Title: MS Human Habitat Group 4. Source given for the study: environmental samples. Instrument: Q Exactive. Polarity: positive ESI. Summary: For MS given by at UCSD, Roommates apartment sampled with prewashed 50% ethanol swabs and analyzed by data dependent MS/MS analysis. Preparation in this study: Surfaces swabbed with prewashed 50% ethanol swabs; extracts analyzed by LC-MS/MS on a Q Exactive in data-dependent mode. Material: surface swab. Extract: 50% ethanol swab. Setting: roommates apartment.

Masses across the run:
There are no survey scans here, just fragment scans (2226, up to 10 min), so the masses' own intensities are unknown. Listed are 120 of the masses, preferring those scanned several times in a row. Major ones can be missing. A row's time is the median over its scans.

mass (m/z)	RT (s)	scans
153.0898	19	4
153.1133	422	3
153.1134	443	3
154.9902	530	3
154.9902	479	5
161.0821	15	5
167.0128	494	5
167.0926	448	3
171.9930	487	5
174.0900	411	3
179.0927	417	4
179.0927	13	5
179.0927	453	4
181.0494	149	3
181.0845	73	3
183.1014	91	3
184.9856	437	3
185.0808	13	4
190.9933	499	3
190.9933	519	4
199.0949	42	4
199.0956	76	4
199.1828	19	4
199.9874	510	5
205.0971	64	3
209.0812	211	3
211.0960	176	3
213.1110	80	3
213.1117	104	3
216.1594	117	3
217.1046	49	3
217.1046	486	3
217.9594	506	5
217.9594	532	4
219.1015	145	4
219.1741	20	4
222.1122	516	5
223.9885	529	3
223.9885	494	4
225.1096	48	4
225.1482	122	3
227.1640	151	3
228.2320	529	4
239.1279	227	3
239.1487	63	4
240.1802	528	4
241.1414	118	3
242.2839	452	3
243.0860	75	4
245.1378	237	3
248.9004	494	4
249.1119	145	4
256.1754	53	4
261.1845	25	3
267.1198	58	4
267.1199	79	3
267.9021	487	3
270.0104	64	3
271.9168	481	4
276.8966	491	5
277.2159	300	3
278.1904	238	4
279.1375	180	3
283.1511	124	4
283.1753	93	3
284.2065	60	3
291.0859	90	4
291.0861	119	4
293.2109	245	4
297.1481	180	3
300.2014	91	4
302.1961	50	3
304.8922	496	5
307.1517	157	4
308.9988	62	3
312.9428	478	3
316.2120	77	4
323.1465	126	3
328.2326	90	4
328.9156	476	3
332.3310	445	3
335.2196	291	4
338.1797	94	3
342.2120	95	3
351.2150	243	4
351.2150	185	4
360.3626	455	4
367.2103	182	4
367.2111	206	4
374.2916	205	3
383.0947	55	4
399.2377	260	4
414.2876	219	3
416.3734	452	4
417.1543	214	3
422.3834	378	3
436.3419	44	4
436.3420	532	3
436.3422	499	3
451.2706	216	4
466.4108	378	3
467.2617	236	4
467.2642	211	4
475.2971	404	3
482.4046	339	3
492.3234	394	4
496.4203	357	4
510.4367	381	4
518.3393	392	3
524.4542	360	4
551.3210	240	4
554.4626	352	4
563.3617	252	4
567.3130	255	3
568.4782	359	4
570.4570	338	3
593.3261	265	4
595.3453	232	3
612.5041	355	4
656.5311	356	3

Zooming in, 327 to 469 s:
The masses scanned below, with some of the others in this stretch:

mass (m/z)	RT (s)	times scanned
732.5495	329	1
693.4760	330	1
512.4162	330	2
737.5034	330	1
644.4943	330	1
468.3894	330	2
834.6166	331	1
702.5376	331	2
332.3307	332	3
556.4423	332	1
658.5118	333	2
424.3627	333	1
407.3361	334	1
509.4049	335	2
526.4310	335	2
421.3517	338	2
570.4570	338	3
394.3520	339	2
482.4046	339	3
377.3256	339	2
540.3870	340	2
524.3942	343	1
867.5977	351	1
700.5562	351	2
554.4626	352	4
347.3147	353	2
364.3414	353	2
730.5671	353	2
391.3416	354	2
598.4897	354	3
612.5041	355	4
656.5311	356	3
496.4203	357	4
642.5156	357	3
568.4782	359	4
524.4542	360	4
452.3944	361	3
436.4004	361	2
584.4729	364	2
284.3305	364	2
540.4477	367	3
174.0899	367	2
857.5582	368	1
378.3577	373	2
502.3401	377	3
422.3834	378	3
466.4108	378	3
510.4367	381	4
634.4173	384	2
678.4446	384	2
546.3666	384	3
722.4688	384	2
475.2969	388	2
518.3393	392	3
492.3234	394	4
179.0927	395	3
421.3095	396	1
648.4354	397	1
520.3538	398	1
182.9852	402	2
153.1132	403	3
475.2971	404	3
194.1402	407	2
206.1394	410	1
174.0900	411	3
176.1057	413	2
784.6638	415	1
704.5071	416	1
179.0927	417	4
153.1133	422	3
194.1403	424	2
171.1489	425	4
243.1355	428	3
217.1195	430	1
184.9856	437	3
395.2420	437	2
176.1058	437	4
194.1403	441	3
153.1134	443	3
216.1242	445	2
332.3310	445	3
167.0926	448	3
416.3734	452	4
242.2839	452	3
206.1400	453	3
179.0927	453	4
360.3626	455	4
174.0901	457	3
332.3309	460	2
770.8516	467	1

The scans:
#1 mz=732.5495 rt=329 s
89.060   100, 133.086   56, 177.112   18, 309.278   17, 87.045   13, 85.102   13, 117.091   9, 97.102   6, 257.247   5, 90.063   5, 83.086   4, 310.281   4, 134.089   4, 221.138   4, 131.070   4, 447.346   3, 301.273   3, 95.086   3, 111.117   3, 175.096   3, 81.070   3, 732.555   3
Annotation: Tentatively CCCCCCCCCCCCOCCOCCOCCOCCOCCOCCOCCOCCOCCOCCOCCOCCO or a related isomer (C36H74O13, [M+NH4]+). Class: Organooxygen compounds.
Peaks: m/z 732.555 C36H78NO13+ precursor; m/z 309.278 C20H37O2+; m/z 257.247 C16H33O2+; m/z 177.112 C8H17O4+; m/z 133.086 C6H13O3+; m/z 117.091 C6H13O2+; m/z 97.102 C7H13+; m/z 89.060 C4H9O2+; m/z 87.045 C4H7O2+; m/z 85.102 C6H13+; m/z 83.086 C6H11+

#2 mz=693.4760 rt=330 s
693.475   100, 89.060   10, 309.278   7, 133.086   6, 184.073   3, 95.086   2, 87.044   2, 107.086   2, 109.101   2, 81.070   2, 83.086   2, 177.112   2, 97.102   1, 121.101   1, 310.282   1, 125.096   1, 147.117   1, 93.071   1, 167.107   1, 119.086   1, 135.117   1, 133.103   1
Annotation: C34H70NaO12+; most likely C34H70O12 as [M+Na]+. No structure assigned. Another ion of the same compound would help confirm this.
Peaks: m/z 693.475 C34H70NaO12+ precursor; m/z 309.278 C20H37O2+; m/z 177.112 C8H17O4+; m/z 167.107 C10H15O2+; m/z 147.117 C11H15+; m/z 135.117 C10H15+; m/z 133.086 C6H13O3+; m/z 125.096 C8H13O+; m/z 121.101 C9H13+; m/z 119.086 C9H11+; m/z 109.101 C8H13+; m/z 107.086 C8H11+; m/z 97.102 C7H13+; m/z 95.086 C7H11+; m/z 89.060 C4H9O2+; m/z 87.044 C4H7O2+; m/z 83.086 C6H11+; m/z 81.070 C6H9+

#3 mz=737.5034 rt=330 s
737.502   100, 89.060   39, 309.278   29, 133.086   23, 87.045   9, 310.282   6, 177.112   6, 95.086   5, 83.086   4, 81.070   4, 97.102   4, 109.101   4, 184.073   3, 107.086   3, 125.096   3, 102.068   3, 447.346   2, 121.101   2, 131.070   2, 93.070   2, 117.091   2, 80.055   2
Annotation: Comes out with scan 1, and the two masses fit one molecule, C36H74O13, as [M+NH4]+ there and [M+Na]+ here. So this ion is probably C36H74NaO13+.
Peaks: m/z 737.502 C36H74NaO13+ precursor; m/z 309.278 C20H37O2+; m/z 177.112 C8H17O4+; m/z 133.086 C6H13O3+; m/z 131.070 C6H11O3+; m/z 125.096 C8H13O+; m/z 121.101 C9H13+; m/z 117.091 C6H13O2+; m/z 109.101 C8H13+; m/z 107.086 C8H11+; m/z 97.102 C7H13+; m/z 95.086 C7H11+; m/z 93.070 C7H9+; m/z 89.060 C4H9O2+; m/z 87.045 C4H7O2+; m/z 83.086 C6H11+; m/z 81.070 C6H9+

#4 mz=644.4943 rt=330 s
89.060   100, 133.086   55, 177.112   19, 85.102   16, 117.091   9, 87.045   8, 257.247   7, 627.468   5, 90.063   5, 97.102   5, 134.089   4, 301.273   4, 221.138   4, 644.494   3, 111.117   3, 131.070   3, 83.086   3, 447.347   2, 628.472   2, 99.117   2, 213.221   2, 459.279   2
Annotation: Tentatively CCCCCCCCCCCCOCCOCCOCCOCCOCCOCCOCCOCCOCCOCCO or a related isomer (C32H66O11, [M+NH4]+).
Peaks: m/z 644.494 C32H70NO11+ precursor; m/z 627.468 C32H67O11+; m/z 257.247 C16H33O2+; m/z 177.112 C8H17O4+; m/z 133.086 C6H13O3+; m/z 117.091 C6H13O2+; m/z 97.102 C7H13+; m/z 89.060 C4H9O2+; m/z 87.045 C4H7O2+; m/z 85.102 C6H13+

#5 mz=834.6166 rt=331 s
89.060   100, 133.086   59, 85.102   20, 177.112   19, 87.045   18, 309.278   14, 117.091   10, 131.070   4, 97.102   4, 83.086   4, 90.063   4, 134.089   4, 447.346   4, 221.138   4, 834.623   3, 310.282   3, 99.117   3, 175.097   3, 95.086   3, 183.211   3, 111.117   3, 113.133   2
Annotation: Tentatively CCCCCCCCCCCCCOCCOCCOCCOCCOCCOCCOCCOCCOCCOCCOCCOCCOCCOCCO or a related isomer (C41H84O15, [M+NH4]+). Class: Organooxygen compounds.
Structure candidates for C41H84O15 [M+NH4]+, most likely first: CCCCCCCCCCCCCOCCOCCOCCOCCOCCOCCOCCOCCOCCOCCOCCOCCOCCOCCO 0.37; CC(C)CCCCCCCCCCOCCOCCOCCOCCOCCOCCOCCOCCOCCOCCOCCOCCOCCOCCO 0.05; not listed 0.58
Peaks: m/z 834.623 C41H88NO15+ precursor; m/z 309.278 C20H37O2+; m/z 177.112 C8H17O4+; m/z 133.086 C6H13O3+; m/z 131.070 C6H11O3+; m/z 117.091 C6H13O2+; m/z 97.102 C7H13+; m/z 89.060 C4H9O2+; m/z 87.045 C4H7O2+; m/z 85.102 C6H13+; m/z 83.086 C6H11+

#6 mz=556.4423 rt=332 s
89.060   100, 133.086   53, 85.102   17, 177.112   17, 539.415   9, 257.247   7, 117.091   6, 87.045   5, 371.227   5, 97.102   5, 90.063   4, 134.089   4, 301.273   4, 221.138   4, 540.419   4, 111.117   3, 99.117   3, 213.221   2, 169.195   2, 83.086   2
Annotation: Tentatively Octaethylene glycol monododecyl ether, CCCCCCCCCCCCOCCOCCOCCOCCOCCOCCOCCOCCO or a related isomer (C28H58O9, [M+NH4]+).
Peaks: m/z 539.415 C28H59O9+; m/z 371.227 C16H35O9+; m/z 301.273 C18H37O3+; m/z 257.247 C16H33O2+; m/z 177.112 C8H17O4+; m/z 133.086 C6H13O3+; m/z 117.091 C6H13O2+; m/z 97.102 C7H13+; m/z 89.060 C4H9O2+; m/z 87.045 C4H7O2+; m/z 85.102 C6H13+

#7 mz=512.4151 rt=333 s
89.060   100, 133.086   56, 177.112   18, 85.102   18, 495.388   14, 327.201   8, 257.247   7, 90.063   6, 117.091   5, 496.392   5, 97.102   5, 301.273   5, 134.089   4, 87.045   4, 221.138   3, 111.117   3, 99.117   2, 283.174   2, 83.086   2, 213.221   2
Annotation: Likely Dodecylheptaglycol, CCCCCCCCCCCCOCCOCCOCCOCCOCCOCCOCCO or a close isomer (C26H54O8, [M+NH4]+). Class: Organooxygen compounds.
Peaks: m/z 495.388 C26H55O8+; m/z 327.201 C14H31O8+; m/z 257.247 C16H33O2+; m/z 177.112 C8H17O4+; m/z 133.086 C6H13O3+; m/z 117.091 C6H13O2+; m/z 97.102 C7H13+; m/z 89.060 C4H9O2+; m/z 87.045 C4H7O2+; m/z 85.102 C6H13+

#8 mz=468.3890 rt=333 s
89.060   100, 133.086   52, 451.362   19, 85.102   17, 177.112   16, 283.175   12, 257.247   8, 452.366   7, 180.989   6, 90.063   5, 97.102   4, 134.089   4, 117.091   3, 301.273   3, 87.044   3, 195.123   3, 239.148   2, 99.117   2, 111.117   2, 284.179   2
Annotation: C24H54NO7+; most likely C24H50O7 as [M+NH4]+. No structure assigned.
Structure candidates for C24H50O7 [M+NH4]+, most likely first: Hexaethylene glycol monododecyl ether, CCCCCCCCCCCCOCCOCCOCCOCCOCCOCCO 0.38; CCCCCCCCCCC(C)OCCOCCOCCOCCOCCOCCO (in silico) 0.05; not listed 0.57
Peaks: m/z 451.362 C24H51O7+; m/z 283.175 C12H27O7+; m/z 257.247 C16H33O2+; m/z 85.102 C6H13+

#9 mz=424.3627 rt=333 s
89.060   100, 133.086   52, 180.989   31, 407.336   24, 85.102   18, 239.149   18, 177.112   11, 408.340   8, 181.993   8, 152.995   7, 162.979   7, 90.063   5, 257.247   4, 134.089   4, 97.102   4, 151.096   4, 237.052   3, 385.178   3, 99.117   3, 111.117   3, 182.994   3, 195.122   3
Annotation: Tentatively Laureth-5, CCCCCCCCCCCCOCCOCCOCCOCCOCCO or a related isomer (C22H46O6, [M+NH4]+).
Peaks: m/z 407.336 C22H47O6+; m/z 239.149 C10H23O6+; m/z 85.102 C6H13+

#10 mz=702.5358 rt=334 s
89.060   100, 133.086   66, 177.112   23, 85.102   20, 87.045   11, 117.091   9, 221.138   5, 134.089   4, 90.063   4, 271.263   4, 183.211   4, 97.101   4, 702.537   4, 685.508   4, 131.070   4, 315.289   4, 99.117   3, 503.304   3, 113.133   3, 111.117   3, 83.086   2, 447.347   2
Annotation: C35H76NO12+; most likely C35H72O12 as [M+NH4]+. No structure assigned.
Structure candidates for C35H72O12 [M+NH4]+, most likely first: CCCCCCCCCCCCCOCCOCCOCCOCCOCCOCCOCCOCCOCCOCCOCCO 0.47; CC(C)CCCCCCCCCCOCCOCCOCCOCCOCCOCCOCCOCCOCCOCCOCCO 0.04; not listed 0.49
Peaks: m/z 702.537 C35H76NO12+ precursor; m/z 271.263 C17H35O2+; m/z 221.138 C10H21O5+; m/z 183.211 C13H27+; m/z 177.112 C8H17O4+; m/z 133.086 C6H13O3+; m/z 117.091 C6H13O2+; m/z 97.101 C7H13+; m/z 89.060 C4H9O2+; m/z 87.045 C4H7O2+; m/z 85.102 C6H13+

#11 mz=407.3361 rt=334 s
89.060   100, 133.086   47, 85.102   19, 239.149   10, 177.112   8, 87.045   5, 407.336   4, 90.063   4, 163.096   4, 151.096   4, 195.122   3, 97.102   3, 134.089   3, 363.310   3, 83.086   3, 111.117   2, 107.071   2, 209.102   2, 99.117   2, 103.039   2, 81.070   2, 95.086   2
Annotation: Appears at about the same time as scan 9, and together they fit one molecule, C22H46O6, as [M+NH4]+ there and [M+H]+ here. Tentative: Laureth-5 (C22H46O6, [M+H]+), C(CCCCCCC)CCCCOCCOCCOCCOCCOCCO, or a close isomer. Branching and double-bond position are not determined by this spectrum.
Peaks: m/z 407.336 C22H47O6+ precursor; m/z 239.149 C10H23O6+; m/z 195.122 C8H19O5+; m/z 151.096 C6H15O4+; m/z 111.117 C8H15+; m/z 99.117 C7H15+; m/z 97.102 C7H13+; m/z 85.102 C6H13+

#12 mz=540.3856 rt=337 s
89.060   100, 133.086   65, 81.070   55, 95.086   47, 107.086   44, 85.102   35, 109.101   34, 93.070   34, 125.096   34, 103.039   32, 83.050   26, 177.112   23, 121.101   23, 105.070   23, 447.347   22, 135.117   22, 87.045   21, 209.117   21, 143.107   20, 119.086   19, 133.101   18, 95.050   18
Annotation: By mass alone: 143.107 C8H15O2+, 135.117 C10H15+, 133.101 C10H13+, 133.086 C6H13O3+, 125.096 C8H13O+, 121.101 C9H13+, 119.086 C9H11+, 109.101 C8H13+, 107.086 C8H11+, 105.070 C8H9+, 103.039 C4H7O3+, 95.086 C7H11+, 95.050 C6H7O+, 93.070 C7H9+, 89.060 C4H9O2+, 87.045 C4H7O2+, 85.102 C6H13+, 83.050 C5H7O+, 81.070 C6H9+. Often a marker: 133.086 (polyethylene glycol unit), 89.060 (polyethylene glycol unit); isomers are possible. Formula candidates: C28H55NNaO7+ 0.13.

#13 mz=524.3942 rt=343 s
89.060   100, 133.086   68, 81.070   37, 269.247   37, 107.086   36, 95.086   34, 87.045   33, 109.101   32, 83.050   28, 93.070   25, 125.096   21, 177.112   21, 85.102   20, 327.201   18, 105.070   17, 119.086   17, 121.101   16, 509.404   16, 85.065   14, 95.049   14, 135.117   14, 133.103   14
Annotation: C30H54NO6+; most likely C30H50O6 as [M+NH4]+. No structure assigned.
Peaks: m/z 269.247 C17H33O2+; m/z 135.117 C10H15+; m/z 125.096 C8H13O+; m/z 121.101 C9H13+; m/z 119.086 C9H11+; m/z 109.101 C8H13+; m/z 107.086 C8H11+; m/z 105.070 C8H9+; m/z 95.086 C7H11+; m/z 95.049 C6H7O+; m/z 93.070 C7H9+; m/z 87.045 C4H7O2+; m/z 85.102 C6H13+; m/z 85.065 C5H9O+; m/z 83.050 C5H7O+; m/z 81.070 C6H9+

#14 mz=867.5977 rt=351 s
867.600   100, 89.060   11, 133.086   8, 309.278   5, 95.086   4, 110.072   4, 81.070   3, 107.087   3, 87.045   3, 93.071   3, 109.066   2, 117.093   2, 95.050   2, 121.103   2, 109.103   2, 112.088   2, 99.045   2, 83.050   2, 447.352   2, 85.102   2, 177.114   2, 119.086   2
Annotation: C43H88NaO15+; most likely C43H88O15 as [M+Na]+. No structure assigned. Class: Organooxygen compounds. Another ion of the same compound would help confirm this.
Peaks: m/z 867.600 C43H88NaO15+ precursor; m/z 133.086 C6H13O3+; m/z 119.086 C9H11+; m/z 95.086 C7H11+; m/z 89.060 C4H9O2+; m/z 81.070 C6H9+

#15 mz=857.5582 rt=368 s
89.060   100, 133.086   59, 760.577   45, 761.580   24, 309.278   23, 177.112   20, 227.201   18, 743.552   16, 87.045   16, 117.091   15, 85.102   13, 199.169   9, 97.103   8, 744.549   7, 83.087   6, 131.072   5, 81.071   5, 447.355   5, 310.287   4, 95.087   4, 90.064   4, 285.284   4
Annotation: By mass alone: 133.086 C6H13O3+, 117.091 C6H13O2+, 89.060 C4H9O2+, 87.045 C4H7O2+, 85.102 C6H13+. Often a marker: 133.086 (polyethylene glycol unit), 89.060 (polyethylene glycol unit); isomers are possible.

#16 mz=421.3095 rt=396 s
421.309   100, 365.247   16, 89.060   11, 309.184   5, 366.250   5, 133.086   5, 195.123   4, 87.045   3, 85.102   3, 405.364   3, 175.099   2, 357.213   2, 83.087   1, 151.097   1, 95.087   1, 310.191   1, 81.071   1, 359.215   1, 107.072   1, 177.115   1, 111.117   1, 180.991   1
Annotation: Precursor loses C4H8 to 365.247. By mass alone: 133.086 C6H13O3+, 89.060 C4H9O2+, 85.102 C6H13+. Often a marker: 133.086 (polyethylene glycol unit), 89.060 (polyethylene glycol unit); isomers are possible.

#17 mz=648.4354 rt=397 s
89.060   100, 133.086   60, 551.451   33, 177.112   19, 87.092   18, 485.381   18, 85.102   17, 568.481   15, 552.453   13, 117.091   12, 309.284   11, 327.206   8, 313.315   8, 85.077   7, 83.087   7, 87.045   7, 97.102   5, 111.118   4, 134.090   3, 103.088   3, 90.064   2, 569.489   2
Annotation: Precursor loses SO3 to 568.481. By mass alone: 133.086 C6H13O3+, 117.091 C6H13O2+, 97.102 C7H13+, 89.060 C4H9O2+, 87.092 C4H11N2+, 85.102 C6H13+. Often a marker: 133.086 (polyethylene glycol unit), 89.060 (polyethylene glycol unit); isomers are possible.

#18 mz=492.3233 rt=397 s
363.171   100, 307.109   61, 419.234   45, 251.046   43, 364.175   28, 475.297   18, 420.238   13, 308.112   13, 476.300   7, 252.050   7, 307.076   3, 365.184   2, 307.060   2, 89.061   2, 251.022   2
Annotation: [M+NH4]+ of C28H43O4P; best candidate, uncertain: bis(2,4-ditert-butylphenyl) hydrogen phosphate, CC(C)(C)c1ccc(OP(=O)(O)Oc2ccc(C(C)(C)C)cc2C(C)(C)C)c(C(C)(C)C)c1. Class: Organic phosphoric acids and derivatives.
Structure candidates for C28H43O4P [M+NH4]+, most likely first: bis(2,4-ditert-butylphenyl) hydrogen phosphate, CC(C)(C)c1ccc(OP(=O)(O)Oc2ccc(C(C)(C)C)cc2C(C)(C)C)c(C(C)(C)C)c1 0.64; bis(2,6-ditert-butylphenyl) hydrogen phosphate, CC(C)(C)c1cccc(C(C)(C)C)c1OP(=O)(O)Oc1c(C(C)(C)C)cccc1C(C)(C)C 0.04; bis(3,5-ditert-butylphenyl) hydrogen phosphate, CC(C)(C)c1cc(OP(=O)(O)Oc2cc(C(C)(C)C)cc(C(C)(C)C)c2)cc(C(C)(C)C)c1 0.03; not listed 0.29
Peaks: m/z 475.297 C28H44O4P+; m/z 419.234 C24H36O4P+; m/z 363.171 C20H28O4P+; m/z 307.109 C16H20O4P+; m/z 251.046 C12H12O4P+

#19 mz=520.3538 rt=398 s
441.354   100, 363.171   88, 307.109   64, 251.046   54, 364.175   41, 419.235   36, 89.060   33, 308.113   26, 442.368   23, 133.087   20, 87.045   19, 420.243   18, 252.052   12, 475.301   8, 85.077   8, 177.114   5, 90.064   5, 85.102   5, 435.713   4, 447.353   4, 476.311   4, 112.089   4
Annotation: Tentative composition C30H51NO4P+.

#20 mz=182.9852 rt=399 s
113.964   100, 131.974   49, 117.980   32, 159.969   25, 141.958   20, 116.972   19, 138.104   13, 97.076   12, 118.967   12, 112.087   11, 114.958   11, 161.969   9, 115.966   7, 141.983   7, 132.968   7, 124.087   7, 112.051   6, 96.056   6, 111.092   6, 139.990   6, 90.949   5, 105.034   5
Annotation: Reads as inorganic or metal-containing ion.

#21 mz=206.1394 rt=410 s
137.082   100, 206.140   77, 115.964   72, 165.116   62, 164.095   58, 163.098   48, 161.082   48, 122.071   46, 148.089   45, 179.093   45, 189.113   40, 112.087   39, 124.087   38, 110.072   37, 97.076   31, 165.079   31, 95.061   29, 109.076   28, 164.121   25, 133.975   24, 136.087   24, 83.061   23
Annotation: Tentative composition C10H16N5+.

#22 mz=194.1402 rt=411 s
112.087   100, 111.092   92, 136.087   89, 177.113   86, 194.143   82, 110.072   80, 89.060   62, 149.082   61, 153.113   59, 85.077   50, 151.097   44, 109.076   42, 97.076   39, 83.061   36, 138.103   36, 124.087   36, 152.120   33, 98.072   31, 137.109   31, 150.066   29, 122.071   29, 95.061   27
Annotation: Precursor loses NH3 to 177.113, C2H7N to 149.082. By mass alone: 153.113 C7H13N4+, 138.103 C7H12N3+, 136.087 C7H10N3+, 124.087 C6H10N3+, 122.071 C6H8N3+, 112.087 C5H10N3+, 111.092 C6H11N2+, 109.076 C6H9N2+, 97.076 C5H9N2+, 95.061 C5H7N2+, 89.060 C4H9O2+, 85.077 C4H9N2+, 83.061 C4H7N2+. Often a marker: 89.060 (polyethylene glycol unit); isomers are possible.

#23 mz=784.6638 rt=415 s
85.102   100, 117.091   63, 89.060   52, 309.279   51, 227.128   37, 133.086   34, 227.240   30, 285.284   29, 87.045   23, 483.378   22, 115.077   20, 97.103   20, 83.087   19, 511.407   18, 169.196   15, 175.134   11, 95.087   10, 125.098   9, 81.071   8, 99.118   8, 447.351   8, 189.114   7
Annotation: Tentative composition C46H90NO8+.
Peaks: m/z 309.279 C20H37O2+; m/z 227.128 C12H19O4+; m/z 169.196 C12H25+; m/z 117.091 C6H13O2+; m/z 85.102 C6H13+

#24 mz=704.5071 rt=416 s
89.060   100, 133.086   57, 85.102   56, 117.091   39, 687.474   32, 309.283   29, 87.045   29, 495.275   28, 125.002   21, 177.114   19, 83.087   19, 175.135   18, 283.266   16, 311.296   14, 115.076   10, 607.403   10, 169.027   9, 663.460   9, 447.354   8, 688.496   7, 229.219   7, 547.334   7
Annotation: By mass alone: 133.086 C6H13O3+, 117.091 C6H13O2+, 89.060 C4H9O2+, 85.102 C6H13+. Often a marker: 133.086 (polyethylene glycol unit), 89.060 (polyethylene glycol unit); isomers are possible.

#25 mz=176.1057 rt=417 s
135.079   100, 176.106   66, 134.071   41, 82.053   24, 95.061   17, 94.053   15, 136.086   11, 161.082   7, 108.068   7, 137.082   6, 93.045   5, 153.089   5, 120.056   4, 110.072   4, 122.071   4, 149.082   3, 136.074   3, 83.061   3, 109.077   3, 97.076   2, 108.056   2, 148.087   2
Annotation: By mass alone: 134.071 C7H8N3+.

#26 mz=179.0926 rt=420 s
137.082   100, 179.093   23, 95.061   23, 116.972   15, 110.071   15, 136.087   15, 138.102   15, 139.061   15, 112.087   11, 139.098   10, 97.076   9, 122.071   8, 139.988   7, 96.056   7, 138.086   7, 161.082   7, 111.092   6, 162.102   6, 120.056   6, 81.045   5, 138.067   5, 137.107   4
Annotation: C8H11N4O+; most likely C8H10N4O as [M+H]+. No structure assigned.
Peaks: m/z 179.093 C8H11N4O+ precursor; m/z 161.082 C8H9N4+; m/z 139.061 C5H7N4O+; m/z 137.082 C6H9N4+; m/z 136.087 C7H10N3+; m/z 122.071 C6H8N3+; m/z 120.056 C6H6N3+; m/z 112.087 C5H10N3+; m/z 111.092 C6H11N2+; m/z 110.071 C5H8N3+; m/z 97.076 C5H9N2+; m/z 96.056 C4H6N3+; m/z 95.061 C5H7N2+; m/z 81.045 C4H5N2+

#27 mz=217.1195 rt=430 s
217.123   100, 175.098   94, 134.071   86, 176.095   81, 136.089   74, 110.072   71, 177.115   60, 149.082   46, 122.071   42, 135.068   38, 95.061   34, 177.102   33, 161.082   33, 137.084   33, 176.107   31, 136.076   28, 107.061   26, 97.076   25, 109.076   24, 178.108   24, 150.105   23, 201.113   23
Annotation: By mass alone: 134.071 C7H8N3+, 122.071 C6H8N3+, 110.072 C5H8N3+, 109.076 C6H9N2+, 97.076 C5H9N2+, 95.061 C5H7N2+. Often a marker: 110.072 (histidine immonium); isomers are possible.

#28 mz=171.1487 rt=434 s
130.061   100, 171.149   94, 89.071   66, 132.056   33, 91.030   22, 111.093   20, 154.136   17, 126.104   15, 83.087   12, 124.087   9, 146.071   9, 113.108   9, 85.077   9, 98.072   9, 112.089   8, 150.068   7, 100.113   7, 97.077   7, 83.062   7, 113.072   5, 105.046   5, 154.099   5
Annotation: Tentative composition C9H19N2O+. The call may need more than this one scan.

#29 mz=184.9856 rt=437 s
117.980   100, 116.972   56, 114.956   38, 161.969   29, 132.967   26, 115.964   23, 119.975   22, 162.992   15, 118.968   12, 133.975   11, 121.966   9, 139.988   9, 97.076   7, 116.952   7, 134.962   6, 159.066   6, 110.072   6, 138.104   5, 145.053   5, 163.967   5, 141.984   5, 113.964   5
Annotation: Reads as inorganic or metal-containing ion.

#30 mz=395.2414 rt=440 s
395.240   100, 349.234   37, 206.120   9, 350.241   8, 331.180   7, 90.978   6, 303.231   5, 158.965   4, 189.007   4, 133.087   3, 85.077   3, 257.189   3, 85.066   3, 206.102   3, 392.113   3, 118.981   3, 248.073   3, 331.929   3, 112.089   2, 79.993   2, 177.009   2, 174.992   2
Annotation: Tentative composition C20H36NaO6+.
Peaks: m/z 395.240 C20H36NaO6+ precursor; m/z 349.234 C19H34NaO4+; m/z 303.231 C20H31O2+; m/z 257.189 C18H25O+; m/z 133.087 C6H13O3+; m/z 85.066 C5H9O+

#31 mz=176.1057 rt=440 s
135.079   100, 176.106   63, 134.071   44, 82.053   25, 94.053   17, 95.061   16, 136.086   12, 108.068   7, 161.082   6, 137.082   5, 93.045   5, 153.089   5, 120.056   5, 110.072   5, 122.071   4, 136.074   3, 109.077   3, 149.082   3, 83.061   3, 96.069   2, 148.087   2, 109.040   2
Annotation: By mass alone: 134.071 C7H8N3+.

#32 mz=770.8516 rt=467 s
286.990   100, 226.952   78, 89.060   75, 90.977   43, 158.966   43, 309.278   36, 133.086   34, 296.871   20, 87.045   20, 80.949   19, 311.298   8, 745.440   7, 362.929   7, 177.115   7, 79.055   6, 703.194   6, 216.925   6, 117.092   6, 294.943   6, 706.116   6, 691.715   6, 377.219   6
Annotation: By mass alone: 133.086 C6H13O3+, 89.060 C4H9O2+. Often a marker: 133.086 (polyethylene glycol unit), 89.060 (polyethylene glycol unit); isomers are possible.

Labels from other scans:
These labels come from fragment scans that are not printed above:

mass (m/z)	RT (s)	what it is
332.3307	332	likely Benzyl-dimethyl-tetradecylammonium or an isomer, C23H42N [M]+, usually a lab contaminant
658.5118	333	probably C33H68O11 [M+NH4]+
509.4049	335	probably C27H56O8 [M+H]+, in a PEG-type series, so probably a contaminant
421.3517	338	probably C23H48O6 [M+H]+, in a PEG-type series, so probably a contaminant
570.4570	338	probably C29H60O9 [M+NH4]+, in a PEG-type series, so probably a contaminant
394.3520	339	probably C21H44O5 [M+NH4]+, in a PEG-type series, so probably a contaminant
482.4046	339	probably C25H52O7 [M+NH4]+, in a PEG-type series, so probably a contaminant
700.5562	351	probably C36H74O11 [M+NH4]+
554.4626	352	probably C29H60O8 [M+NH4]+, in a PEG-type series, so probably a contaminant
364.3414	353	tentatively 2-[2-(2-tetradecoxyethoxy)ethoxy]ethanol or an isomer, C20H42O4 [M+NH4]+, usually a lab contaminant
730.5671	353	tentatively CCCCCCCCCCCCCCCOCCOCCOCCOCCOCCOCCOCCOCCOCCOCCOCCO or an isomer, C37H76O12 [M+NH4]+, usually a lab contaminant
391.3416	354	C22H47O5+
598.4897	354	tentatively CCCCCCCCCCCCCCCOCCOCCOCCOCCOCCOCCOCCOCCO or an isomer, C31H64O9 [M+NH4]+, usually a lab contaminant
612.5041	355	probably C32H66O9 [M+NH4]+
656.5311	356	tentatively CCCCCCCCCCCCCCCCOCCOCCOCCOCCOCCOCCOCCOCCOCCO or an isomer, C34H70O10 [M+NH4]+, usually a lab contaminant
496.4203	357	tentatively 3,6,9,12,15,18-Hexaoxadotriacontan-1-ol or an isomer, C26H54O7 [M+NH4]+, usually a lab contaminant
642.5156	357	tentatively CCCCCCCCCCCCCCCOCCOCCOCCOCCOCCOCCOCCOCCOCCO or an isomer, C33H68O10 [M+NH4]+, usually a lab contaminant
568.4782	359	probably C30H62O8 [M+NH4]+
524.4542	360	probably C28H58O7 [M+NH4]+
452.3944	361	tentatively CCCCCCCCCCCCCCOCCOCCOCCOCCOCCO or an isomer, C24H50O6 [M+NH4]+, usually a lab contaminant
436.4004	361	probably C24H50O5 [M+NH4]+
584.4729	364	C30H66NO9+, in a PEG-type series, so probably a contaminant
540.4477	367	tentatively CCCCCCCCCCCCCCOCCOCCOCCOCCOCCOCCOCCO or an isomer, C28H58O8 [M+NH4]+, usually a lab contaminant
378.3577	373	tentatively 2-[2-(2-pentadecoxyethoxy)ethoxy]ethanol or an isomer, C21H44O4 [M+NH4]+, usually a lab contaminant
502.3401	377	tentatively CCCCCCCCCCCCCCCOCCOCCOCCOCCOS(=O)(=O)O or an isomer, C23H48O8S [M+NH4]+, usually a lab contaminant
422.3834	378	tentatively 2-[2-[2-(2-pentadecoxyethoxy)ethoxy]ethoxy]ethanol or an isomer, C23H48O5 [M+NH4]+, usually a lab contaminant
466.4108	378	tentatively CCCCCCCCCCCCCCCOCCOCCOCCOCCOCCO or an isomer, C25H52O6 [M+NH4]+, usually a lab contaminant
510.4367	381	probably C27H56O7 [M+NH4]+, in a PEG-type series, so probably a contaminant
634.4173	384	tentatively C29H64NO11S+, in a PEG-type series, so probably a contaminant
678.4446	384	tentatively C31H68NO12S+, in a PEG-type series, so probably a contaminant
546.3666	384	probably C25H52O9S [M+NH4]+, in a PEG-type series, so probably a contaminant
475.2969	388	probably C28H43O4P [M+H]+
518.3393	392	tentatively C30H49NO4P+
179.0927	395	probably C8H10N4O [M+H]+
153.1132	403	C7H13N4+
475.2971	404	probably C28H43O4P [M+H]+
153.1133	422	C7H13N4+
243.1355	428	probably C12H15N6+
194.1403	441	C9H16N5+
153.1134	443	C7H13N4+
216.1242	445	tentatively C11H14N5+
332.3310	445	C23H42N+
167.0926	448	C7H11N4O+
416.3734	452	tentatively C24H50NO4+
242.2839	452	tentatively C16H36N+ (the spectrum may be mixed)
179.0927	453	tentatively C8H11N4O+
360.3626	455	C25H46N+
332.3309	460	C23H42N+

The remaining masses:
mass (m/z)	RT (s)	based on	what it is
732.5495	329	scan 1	tentatively CCCCCCCCCCCCOCCOCCOCCOCCOCCOCCOCCOCCOCCOCCOCCOCCO or an isomer, C36H74O13 [M+NH4]+, usually a lab contaminant
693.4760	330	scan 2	probably C34H70O12 [M+Na]+
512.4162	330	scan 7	likely Dodecylheptaglycol or an isomer, C26H54O8 [M+NH4]+, usually a lab contaminant
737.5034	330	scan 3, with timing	probably [M+Na]+ of the molecule that gives 732.5495 (C36H74O13), usually a lab contaminant
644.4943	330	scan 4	tentatively CCCCCCCCCCCCOCCOCCOCCOCCOCCOCCOCCOCCOCCOCCO or an isomer, C32H66O11 [M+NH4]+, usually a lab contaminant
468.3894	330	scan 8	probably C24H50O7 [M+NH4]+, in a PEG-type series, so probably a contaminant
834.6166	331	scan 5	tentatively CCCCCCCCCCCCCOCCOCCOCCOCCOCCOCCOCCOCCOCCOCCOCCOCCOCCOCCO or an isomer, C41H84O15 [M+NH4]+, usually a lab contaminant
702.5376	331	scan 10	probably C35H72O12 [M+NH4]+
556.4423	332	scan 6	tentatively Octaethylene glycol monododecyl ether or an isomer, C28H58O9 [M+NH4]+, usually a lab contaminant
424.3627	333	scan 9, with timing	probably [M+NH4]+ of the molecule that gives 407.3361 (tentatively Laureth-5 or an isomer), usually a lab contaminant
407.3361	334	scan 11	tentatively Laureth-5 or an isomer, C22H46O6 [M+H]+, usually a lab contaminant
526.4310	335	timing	probably [M+NH4]+ of the molecule that gives 509.4049 (C27H56O8), in a PEG-type series, so probably a contaminant
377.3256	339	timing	probably [M+H]+ of the molecule that gives 394.3520 (C21H44O5), in a PEG-type series, so probably a contaminant
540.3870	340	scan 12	unassigned
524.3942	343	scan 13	probably C30H50O6 [M+NH4]+
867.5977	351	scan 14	probably C43H88O15 [M+Na]+
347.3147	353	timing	probably [M+H]+ of the molecule that gives 364.3414 (tentatively 2-[2-(2-tetradecoxyethoxy)ethoxy]ethanol or an isomer), usually a lab contaminant
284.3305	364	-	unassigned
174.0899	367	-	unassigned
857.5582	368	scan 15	unassigned
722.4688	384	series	probably a PEG-type polymer or detergent, in a series 44.026 Da apart in neutral mass
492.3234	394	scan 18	tentatively bis(2,4-ditert-butylphenyl) hydrogen phosphate, C28H43O4P [M+NH4]+, usually a lab contaminant
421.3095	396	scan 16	unassigned
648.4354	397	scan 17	unassigned
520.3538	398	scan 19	tentatively C30H51NO4P+
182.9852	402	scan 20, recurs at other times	probably an inorganic or metal-containing ion (perhaps background, or a peak's tail)
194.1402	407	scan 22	unassigned
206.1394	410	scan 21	tentatively C10H16N5+
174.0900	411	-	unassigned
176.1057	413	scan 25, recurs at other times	unassigned (perhaps background, or a peak's tail)
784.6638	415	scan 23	tentatively C46H90NO8+
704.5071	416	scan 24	unassigned
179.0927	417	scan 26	probably C8H10N4O [M+H]+
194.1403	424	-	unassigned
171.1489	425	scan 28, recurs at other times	tentatively C9H19N2O+ (perhaps background, or a peak's tail)
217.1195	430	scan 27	unassigned
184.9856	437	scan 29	probably an inorganic or metal-containing ion
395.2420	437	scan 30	tentatively C20H36NaO6+
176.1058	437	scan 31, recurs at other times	unassigned (perhaps background, or a peak's tail)
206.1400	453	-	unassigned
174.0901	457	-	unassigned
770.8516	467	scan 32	unassigned

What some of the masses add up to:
- At 329 s, 2 masses probably come from one molecule, tentatively CCCCCCCCCCCCOCCOCCOCCOCCOCCOCCOCCOCCOCCOCCOCCOCCO or an isomer (C36H74O13), usually a lab contaminant: 732.5495 [M+NH4]+ and 737.5034 [M+Na]+.
- At 334 s, 2 masses probably come from one molecule, tentatively Laureth-5 or an isomer (C22H46O6), usually a lab contaminant: 407.3361 [M+H]+ and 424.3627 [M+NH4]+.
- At 335 s, 2 masses probably come from one molecule, C27H56O8, in a PEG-type series, so probably a contaminant: 509.4049 [M+H]+ and 526.4310 [M+NH4]+.
- At 339 s, 2 masses probably come from one molecule, C21H44O5, in a PEG-type series, so probably a contaminant: 394.3520 [M+NH4]+ and 377.3256 [M+H]+.
- At 353 s, 2 masses probably come from one molecule, tentatively 2-[2-(2-tetradecoxyethoxy)ethoxy]ethanol or an isomer (C20H42O4), usually a lab contaminant: 364.3414 [M+NH4]+ and 347.3147 [M+H]+.